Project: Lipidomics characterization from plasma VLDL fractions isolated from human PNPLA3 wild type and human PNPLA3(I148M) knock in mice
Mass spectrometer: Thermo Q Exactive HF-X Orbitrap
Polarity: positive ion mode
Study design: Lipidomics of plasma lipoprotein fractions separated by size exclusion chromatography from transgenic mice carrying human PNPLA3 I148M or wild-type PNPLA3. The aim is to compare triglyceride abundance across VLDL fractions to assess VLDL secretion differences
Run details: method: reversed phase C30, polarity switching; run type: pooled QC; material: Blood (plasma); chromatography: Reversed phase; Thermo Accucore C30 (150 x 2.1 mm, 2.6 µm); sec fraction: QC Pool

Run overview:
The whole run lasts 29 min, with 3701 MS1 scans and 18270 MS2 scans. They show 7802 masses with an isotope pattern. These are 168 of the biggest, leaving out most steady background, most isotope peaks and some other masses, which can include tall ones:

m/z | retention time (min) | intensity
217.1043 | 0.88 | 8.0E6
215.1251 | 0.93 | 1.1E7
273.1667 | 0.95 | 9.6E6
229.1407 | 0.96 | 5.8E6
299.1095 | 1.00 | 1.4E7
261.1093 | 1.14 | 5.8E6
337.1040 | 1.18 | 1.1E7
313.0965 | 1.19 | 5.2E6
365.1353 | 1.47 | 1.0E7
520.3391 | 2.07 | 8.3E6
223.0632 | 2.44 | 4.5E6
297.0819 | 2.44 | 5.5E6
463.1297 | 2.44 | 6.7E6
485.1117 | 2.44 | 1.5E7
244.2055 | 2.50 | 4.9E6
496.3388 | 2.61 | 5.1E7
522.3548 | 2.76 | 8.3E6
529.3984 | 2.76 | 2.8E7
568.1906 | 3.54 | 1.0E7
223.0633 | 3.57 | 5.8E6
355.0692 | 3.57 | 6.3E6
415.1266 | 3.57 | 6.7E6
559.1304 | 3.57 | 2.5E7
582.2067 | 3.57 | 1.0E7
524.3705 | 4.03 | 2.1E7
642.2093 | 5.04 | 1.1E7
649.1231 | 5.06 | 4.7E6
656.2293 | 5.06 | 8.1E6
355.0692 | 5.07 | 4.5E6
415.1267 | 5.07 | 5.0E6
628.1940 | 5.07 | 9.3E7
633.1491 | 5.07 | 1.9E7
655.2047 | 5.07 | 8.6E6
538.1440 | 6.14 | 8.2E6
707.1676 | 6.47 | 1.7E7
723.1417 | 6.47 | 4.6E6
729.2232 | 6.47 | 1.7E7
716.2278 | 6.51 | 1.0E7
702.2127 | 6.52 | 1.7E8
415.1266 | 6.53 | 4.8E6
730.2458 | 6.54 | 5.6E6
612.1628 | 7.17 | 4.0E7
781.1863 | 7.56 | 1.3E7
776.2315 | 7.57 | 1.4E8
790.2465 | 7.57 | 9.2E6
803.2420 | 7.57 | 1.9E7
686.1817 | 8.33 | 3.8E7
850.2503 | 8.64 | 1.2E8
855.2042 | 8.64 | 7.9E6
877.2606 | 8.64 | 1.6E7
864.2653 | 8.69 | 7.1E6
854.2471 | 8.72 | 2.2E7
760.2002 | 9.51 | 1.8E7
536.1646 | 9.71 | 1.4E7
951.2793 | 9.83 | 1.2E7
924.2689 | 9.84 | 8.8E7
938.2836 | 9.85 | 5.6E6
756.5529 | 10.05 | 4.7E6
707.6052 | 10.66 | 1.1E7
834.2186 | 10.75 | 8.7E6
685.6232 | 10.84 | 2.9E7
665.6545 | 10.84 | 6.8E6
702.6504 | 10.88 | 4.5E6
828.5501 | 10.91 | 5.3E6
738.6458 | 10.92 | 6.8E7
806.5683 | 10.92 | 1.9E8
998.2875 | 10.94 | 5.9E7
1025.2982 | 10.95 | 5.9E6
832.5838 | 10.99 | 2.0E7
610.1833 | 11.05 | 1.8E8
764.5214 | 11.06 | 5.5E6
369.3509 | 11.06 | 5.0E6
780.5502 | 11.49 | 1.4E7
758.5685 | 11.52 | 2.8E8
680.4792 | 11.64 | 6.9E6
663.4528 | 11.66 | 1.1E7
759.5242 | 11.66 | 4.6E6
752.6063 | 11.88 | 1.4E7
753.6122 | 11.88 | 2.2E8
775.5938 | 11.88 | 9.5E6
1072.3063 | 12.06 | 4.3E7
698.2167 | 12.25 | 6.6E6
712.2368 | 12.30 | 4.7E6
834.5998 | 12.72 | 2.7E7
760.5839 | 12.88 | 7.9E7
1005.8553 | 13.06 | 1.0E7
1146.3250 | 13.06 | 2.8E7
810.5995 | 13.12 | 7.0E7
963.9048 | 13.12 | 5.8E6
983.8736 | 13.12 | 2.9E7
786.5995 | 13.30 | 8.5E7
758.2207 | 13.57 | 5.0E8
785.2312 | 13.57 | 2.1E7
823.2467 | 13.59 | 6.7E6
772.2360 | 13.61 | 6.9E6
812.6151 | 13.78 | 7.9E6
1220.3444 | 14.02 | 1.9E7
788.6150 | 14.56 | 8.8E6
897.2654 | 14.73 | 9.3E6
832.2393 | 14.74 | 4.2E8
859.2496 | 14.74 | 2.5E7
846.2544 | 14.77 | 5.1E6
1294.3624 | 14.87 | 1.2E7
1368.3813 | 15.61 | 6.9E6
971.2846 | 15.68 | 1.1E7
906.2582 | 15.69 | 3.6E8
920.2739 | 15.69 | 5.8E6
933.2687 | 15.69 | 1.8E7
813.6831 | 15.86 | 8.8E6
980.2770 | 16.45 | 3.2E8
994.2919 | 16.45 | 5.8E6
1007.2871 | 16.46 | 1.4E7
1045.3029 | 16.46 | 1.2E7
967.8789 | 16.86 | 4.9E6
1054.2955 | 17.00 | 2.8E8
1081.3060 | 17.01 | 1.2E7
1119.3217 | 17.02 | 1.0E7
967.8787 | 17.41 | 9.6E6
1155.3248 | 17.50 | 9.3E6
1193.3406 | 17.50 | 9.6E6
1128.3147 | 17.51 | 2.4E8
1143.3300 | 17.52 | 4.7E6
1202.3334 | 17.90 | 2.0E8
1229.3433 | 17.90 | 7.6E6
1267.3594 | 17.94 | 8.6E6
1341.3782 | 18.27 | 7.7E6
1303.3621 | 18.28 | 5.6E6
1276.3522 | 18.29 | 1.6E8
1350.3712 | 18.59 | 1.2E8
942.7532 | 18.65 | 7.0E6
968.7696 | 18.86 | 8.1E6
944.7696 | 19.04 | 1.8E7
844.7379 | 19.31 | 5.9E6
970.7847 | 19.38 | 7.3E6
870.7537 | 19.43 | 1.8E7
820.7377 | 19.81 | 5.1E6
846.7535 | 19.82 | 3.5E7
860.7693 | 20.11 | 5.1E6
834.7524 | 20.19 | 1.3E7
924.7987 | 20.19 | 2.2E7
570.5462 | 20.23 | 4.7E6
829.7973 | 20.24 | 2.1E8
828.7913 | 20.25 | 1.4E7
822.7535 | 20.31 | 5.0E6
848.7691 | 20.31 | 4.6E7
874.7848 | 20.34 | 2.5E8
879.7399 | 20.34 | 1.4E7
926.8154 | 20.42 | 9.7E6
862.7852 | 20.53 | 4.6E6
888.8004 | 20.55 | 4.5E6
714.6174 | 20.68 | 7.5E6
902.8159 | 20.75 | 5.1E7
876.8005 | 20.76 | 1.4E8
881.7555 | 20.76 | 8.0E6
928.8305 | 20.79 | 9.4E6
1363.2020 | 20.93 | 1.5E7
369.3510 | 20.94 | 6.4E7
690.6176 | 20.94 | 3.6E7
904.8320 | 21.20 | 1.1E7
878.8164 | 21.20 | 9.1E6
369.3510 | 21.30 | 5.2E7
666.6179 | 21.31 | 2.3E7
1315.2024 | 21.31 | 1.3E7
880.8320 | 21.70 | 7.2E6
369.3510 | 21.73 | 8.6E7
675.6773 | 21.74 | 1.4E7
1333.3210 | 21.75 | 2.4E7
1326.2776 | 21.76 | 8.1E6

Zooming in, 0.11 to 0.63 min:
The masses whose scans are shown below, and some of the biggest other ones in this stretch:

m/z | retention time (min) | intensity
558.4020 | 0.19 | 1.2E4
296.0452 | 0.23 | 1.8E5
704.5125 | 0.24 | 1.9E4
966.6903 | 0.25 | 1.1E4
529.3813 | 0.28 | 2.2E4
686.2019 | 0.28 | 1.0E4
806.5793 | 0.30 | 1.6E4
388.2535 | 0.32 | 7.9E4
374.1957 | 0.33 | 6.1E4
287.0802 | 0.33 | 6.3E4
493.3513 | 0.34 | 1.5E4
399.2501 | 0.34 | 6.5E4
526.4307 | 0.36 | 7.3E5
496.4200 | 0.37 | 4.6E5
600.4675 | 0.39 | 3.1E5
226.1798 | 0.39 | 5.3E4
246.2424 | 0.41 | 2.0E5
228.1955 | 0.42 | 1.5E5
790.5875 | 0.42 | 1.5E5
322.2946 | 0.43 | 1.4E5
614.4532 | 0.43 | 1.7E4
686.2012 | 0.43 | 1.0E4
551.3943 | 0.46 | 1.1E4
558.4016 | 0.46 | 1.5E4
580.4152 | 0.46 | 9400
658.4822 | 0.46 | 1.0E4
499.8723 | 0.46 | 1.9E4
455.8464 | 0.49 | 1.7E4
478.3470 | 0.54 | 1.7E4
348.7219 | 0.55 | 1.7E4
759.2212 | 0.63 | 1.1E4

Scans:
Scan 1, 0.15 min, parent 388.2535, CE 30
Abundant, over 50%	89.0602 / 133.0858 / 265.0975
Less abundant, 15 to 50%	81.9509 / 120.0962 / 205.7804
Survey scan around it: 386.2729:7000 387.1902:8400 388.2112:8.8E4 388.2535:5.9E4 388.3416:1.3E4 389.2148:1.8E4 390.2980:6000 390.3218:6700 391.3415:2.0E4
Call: [M+NH4]+ of C16H34O9, probably Octaethylene glycol, OCCOCCOCCOCCOCCOCCOCCOCCO. Much of the strong signal is not assigned to this ion. The spectrum may be mixed.

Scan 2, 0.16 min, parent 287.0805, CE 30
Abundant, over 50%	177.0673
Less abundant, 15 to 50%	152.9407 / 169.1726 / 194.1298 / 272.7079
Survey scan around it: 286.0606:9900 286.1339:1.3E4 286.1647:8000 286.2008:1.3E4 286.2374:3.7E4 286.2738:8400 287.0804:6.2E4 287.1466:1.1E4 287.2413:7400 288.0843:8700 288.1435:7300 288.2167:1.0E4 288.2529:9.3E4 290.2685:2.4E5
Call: Likely formula C9H20O6P2 ([M+H]+, ion C9H21O6P2+). (p = 0.72).
Peak formulas, by exact mass: 177.0673: C7H14O3P+
Chance of each structure for C9H20O6P2 [M+H]+: CCC1(COP(C)(=O)OC)COP(C)(=O)OC1: 48%; not listed: 52%

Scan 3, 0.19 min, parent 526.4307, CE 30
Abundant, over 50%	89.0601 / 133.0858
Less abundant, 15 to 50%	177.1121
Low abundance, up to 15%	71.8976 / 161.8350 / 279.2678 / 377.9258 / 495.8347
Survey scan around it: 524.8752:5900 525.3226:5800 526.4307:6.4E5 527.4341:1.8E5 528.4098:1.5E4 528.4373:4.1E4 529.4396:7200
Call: Likely formula C27H56O8 ([M+NH4]+, ion C27H60NO8+). (p = 0.94). Likely class: Organooxygen compounds.
Peak formulas, by exact mass: 279.2678: C19H35O+
Chance of each structure for C27H56O8 [M+NH4]+: CCCCCCCCCCCCCOCCOCCOCCOCCOCCOCCOCCO: 19%; CCCCCCCCCCCC(C)OCCOCCOCCOCCOCCOCCOCCO (in silico): 10%; not listed: 71%

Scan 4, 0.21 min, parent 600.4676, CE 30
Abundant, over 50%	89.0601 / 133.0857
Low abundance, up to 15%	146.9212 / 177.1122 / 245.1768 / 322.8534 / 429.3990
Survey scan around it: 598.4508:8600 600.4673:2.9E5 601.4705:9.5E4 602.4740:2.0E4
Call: Polidocanol, CCCCCCCCCCCCOCCOCCOCCOCCOCCOCCOCCOCCOCCO or a close isomer (C30H62O10, [M+NH4]+). (p = 0.96).
Peak formulas, by exact mass: 177.1122: C8H17O4+; 133.0857: C6H13O3+; 89.0601: C4H9O2+
Chance of each structure for C30H62O10 [M+NH4]+: Polidocanol, CCCCCCCCCCCCOCCOCCOCCOCCOCCOCCOCCOCCOCCO: 43%; not listed: 57%

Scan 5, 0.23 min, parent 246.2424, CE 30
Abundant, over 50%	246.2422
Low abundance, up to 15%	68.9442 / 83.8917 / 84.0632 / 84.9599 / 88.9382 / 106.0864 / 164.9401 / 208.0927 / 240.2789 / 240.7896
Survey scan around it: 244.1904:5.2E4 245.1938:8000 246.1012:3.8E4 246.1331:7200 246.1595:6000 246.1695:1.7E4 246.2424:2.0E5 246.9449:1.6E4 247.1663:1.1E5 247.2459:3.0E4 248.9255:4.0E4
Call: Tentative composition C14H32NO2+.

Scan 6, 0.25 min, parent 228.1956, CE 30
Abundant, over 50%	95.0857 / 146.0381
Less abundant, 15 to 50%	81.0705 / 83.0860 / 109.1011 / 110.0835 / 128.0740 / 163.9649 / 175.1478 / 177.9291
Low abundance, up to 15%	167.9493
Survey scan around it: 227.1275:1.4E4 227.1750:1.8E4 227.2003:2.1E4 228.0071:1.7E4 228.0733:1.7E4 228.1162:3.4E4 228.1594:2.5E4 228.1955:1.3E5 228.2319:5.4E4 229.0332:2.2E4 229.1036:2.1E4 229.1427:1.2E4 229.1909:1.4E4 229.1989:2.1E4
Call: Composition C13H26NO2+; not identified further. The spectrum may be mixed.

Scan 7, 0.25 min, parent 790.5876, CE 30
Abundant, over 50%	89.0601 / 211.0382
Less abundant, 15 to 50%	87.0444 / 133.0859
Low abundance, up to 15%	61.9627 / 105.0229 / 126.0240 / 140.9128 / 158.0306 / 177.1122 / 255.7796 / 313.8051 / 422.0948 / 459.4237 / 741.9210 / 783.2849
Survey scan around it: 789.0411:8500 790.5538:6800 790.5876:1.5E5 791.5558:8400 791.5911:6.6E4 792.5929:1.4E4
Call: Tentative composition C39H84NO14+. This spectrum alone may not be enough to confirm it. (p = 0.76).
Peak formulas, by exact mass: 211.0382: C13H7O3+; 177.1122: C8H17O4+; 158.0306: C2H8NO7+; 133.0859: C6H13O3+; 89.0601: C4H9O2+; 87.0444: C4H7O2+
Chance of each structure for C39H80O14 [M+NH4]+: CCCCCCCCCCCCCOCCOCCOCCOCCOCCOCCOCCOCCOCCOCCOCCOCCOCCO: 19%; CC(C)CCCCCCCCCCOCCOCCOCCOCCOCCOCCOCCOCCOCCOCCOCCOCCOCCO: 3%; not listed: 78%

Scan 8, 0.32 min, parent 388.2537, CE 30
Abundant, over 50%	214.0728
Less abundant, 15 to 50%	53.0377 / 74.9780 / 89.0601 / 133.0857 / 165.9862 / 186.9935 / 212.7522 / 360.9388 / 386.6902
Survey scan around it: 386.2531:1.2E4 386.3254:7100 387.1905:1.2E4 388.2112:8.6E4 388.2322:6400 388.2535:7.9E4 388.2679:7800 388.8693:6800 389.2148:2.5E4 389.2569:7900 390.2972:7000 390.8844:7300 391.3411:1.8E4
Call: Tentative composition C16H38NO9+. Much of the strong signal is not assigned to this ion. The spectrum may be mixed.

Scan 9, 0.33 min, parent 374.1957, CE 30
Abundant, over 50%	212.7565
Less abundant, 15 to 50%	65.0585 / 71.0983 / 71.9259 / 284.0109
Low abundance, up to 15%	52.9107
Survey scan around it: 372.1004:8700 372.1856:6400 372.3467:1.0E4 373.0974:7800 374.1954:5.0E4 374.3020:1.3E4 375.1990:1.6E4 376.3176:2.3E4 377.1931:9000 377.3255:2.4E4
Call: Tentative composition C21H28NO5+. Much of the strong signal is not assigned to this ion.

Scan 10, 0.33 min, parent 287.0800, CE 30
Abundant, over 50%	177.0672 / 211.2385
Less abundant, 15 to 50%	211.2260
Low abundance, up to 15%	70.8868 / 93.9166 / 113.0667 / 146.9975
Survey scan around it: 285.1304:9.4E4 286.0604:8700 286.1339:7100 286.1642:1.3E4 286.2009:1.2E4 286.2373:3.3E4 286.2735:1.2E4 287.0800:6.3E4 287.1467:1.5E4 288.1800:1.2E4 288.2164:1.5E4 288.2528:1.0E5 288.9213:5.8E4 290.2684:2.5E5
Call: Tentative composition C9H21O6P2+. A better scan would help confirm this. Much of the strong signal is not assigned to this ion.

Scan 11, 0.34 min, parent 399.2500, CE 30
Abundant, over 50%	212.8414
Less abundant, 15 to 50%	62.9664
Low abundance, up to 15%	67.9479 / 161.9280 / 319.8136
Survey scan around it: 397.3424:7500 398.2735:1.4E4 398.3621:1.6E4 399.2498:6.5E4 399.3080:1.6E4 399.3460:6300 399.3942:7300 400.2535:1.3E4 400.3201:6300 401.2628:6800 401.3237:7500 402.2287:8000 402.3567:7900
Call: Tentative composition C18H40O7P+. Much of the strong signal is not assigned to this ion.

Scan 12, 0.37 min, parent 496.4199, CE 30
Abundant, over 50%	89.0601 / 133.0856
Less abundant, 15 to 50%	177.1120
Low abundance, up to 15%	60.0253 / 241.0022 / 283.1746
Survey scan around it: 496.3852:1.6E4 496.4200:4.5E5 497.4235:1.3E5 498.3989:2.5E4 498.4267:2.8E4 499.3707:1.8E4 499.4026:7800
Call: Likely formula C26H54O7 ([M+NH4]+, ion C26H58NO7+). (p = 0.90). Likely class: Organooxygen compounds.
Peak formulas, by exact mass: 283.1746: C12H27O7+

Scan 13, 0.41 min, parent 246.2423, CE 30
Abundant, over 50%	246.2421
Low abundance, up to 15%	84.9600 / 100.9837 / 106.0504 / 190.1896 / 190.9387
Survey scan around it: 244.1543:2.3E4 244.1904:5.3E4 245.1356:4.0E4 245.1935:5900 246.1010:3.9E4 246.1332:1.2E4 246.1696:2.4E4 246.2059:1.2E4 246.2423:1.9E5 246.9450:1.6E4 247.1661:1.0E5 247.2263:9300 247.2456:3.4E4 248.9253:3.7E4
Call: Tentative composition C14H32NO2+. A better scan would help confirm this.

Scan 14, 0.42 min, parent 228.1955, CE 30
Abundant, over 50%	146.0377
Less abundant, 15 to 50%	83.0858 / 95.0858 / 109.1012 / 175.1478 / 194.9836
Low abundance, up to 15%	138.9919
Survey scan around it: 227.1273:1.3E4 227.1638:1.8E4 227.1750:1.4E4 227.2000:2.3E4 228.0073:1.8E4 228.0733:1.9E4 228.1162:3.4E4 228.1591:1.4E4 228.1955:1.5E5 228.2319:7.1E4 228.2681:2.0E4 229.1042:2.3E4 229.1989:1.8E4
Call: Composition C13H26NO2+; not identified further. (p = 0.97) The spectrum may be mixed.
Peak formulas, by exact mass: 175.1478: C13H19+ (2 H2O + NH3 lost); 109.1012: C8H13+; 95.0858: C7H11+; 83.0858: C6H11+

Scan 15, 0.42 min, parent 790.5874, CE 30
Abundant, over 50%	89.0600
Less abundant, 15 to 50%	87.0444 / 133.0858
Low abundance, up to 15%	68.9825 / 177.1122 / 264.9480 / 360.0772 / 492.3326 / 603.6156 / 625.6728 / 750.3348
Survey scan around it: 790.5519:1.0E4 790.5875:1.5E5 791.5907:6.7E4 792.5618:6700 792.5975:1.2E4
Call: Tentative composition C39H84NO14+. (p = 0.58).
Peak formulas, by exact mass: 177.1122: C8H17O4+; 133.0858: C6H13O3+; 89.0600: C4H9O2+; 87.0444: C4H7O2+
Chance of each structure for C39H80O14 [M+NH4]+: CCCCCCCCCCCCCOCCOCCOCCOCCOCCOCCOCCOCCOCCOCCOCCOCCOCCO: 28%; not listed: 72%

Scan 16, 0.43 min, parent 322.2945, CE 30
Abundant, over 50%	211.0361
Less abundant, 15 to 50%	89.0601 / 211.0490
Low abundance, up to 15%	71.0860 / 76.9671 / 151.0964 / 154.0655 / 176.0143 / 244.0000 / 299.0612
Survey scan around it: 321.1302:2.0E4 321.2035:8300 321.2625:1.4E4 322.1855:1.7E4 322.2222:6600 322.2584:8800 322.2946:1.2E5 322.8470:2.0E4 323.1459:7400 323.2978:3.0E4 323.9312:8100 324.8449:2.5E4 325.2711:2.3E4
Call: Tentative composition C17H40NO4+. This spectrum alone may not be enough to confirm it. Much of the strong signal is not assigned to this ion.

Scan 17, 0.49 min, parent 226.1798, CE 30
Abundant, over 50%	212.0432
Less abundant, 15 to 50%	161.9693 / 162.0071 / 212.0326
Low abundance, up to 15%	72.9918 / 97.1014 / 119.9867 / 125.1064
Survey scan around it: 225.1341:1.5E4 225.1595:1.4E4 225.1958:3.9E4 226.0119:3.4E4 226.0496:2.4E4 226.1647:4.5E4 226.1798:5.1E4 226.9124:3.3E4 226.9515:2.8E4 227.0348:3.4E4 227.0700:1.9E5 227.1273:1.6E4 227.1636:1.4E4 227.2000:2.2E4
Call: Tentative composition C13H24NO2+. Much of the strong signal is not assigned to this ion. The spectrum may be mixed.

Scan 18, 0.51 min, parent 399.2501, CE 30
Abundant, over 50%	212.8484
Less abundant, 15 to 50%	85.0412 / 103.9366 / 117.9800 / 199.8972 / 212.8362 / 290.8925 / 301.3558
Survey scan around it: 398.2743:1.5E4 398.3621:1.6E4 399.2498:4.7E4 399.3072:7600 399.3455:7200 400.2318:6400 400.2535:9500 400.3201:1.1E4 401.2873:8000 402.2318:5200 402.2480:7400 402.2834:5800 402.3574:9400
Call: Tentative composition C18H40O7P+. Much of the strong signal is not assigned to this ion.

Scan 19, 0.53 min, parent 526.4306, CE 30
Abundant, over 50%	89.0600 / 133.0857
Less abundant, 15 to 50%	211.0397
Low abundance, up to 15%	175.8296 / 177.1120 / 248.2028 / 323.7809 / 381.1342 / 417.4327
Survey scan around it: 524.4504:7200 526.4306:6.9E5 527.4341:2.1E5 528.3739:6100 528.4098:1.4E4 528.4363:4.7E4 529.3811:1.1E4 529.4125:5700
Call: Likely formula C27H56O8 ([M+NH4]+, ion C27H60NO8+). (p = 0.89). Likely class: Organooxygen compounds.
Chance of each structure for C27H56O8 [M+NH4]+: CCCCCCCCCCCCCOCCOCCOCCOCCOCCOCCOCCO: 24%; CC(C)CCCCCCCCCCOCCOCCOCCOCCOCCOCCOCCO: 5%; not listed: 71%

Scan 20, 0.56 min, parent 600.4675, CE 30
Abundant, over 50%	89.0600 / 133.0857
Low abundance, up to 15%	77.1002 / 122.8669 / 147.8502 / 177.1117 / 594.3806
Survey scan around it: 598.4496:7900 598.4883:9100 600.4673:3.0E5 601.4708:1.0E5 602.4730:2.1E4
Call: Polidocanol, CCCCCCCCCCCCOCCOCCOCCOCCOCCOCCOCCOCCOCCO or a close isomer (C30H62O10, [M+NH4]+). (p = 0.96).
Peak formulas, by exact mass: 177.1117: C8H17O4+; 133.0857: C6H13O3+; 89.0600: C4H9O2+
Chance of each structure for C30H62O10 [M+NH4]+: Polidocanol, CCCCCCCCCCCCOCCOCCOCCOCCOCCOCCOCCOCCOCCO: 43%; not listed: 57%

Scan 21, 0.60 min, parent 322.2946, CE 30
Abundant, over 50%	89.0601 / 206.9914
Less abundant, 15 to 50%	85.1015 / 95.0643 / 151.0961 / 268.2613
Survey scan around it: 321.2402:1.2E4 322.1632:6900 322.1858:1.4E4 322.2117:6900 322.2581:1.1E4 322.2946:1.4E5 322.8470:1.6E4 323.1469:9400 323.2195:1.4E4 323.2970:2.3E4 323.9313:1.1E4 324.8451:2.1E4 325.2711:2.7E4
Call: Tentative composition C17H40NO4+. This spectrum alone may not be enough to confirm it. (p = 0.84).
Peak formulas, by exact mass: 151.0961: C6H15O4+; 85.1015: C6H13+
Chance of each structure for C17H36O4 [M+NH4]+: 2-[2-(2-undecoxyethoxy)ethoxy]ethanol, CCCCCCCCCCCOCCOCCOCCO: 51%; not listed: 49%

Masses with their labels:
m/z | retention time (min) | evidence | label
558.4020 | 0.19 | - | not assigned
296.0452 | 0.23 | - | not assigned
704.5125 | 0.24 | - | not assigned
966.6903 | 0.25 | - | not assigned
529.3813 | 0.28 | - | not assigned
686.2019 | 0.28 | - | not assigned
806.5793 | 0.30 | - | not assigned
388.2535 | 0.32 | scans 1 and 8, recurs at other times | likely Octaethylene glycol, C16H34O9 [M+NH4]+ (the spectrum may be mixed), usually a lab contaminant (perhaps background, or a peak's tail)
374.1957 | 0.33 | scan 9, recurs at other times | tentatively C21H28NO5+ (the spectrum may be mixed) (perhaps background, or a peak's tail)
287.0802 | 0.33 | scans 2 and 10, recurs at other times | probably C9H20O6P2 [M+H]+ (perhaps background, or a peak's tail)
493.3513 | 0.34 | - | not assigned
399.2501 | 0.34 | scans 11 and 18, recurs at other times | tentatively C18H40O7P+ (the spectrum may be mixed) (perhaps background, or a peak's tail)
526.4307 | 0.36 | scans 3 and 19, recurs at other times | probably C27H56O8 [M+NH4]+ (perhaps background, or a peak's tail)
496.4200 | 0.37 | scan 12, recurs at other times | probably C26H54O7 [M+NH4]+ (perhaps background, or a peak's tail)
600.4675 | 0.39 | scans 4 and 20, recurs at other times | Polidocanol or an isomer, C30H62O10 [M+NH4]+, usually a lab contaminant (perhaps background, or a peak's tail)
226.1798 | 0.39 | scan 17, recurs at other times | tentatively C13H24NO2+ (the spectrum may be mixed) (perhaps background, or a peak's tail)
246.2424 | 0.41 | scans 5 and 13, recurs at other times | tentatively C14H32NO2+ (perhaps background, or a peak's tail)
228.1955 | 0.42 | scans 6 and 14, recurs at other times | probably C13H26NO2+ (the spectrum may be mixed) (perhaps background, or a peak's tail)
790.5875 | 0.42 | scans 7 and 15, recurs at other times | tentatively C39H84NO14+ (perhaps background, or a peak's tail)
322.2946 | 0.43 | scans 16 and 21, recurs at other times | tentatively C17H40NO4+ (the spectrum may be mixed) (perhaps background, or a peak's tail)
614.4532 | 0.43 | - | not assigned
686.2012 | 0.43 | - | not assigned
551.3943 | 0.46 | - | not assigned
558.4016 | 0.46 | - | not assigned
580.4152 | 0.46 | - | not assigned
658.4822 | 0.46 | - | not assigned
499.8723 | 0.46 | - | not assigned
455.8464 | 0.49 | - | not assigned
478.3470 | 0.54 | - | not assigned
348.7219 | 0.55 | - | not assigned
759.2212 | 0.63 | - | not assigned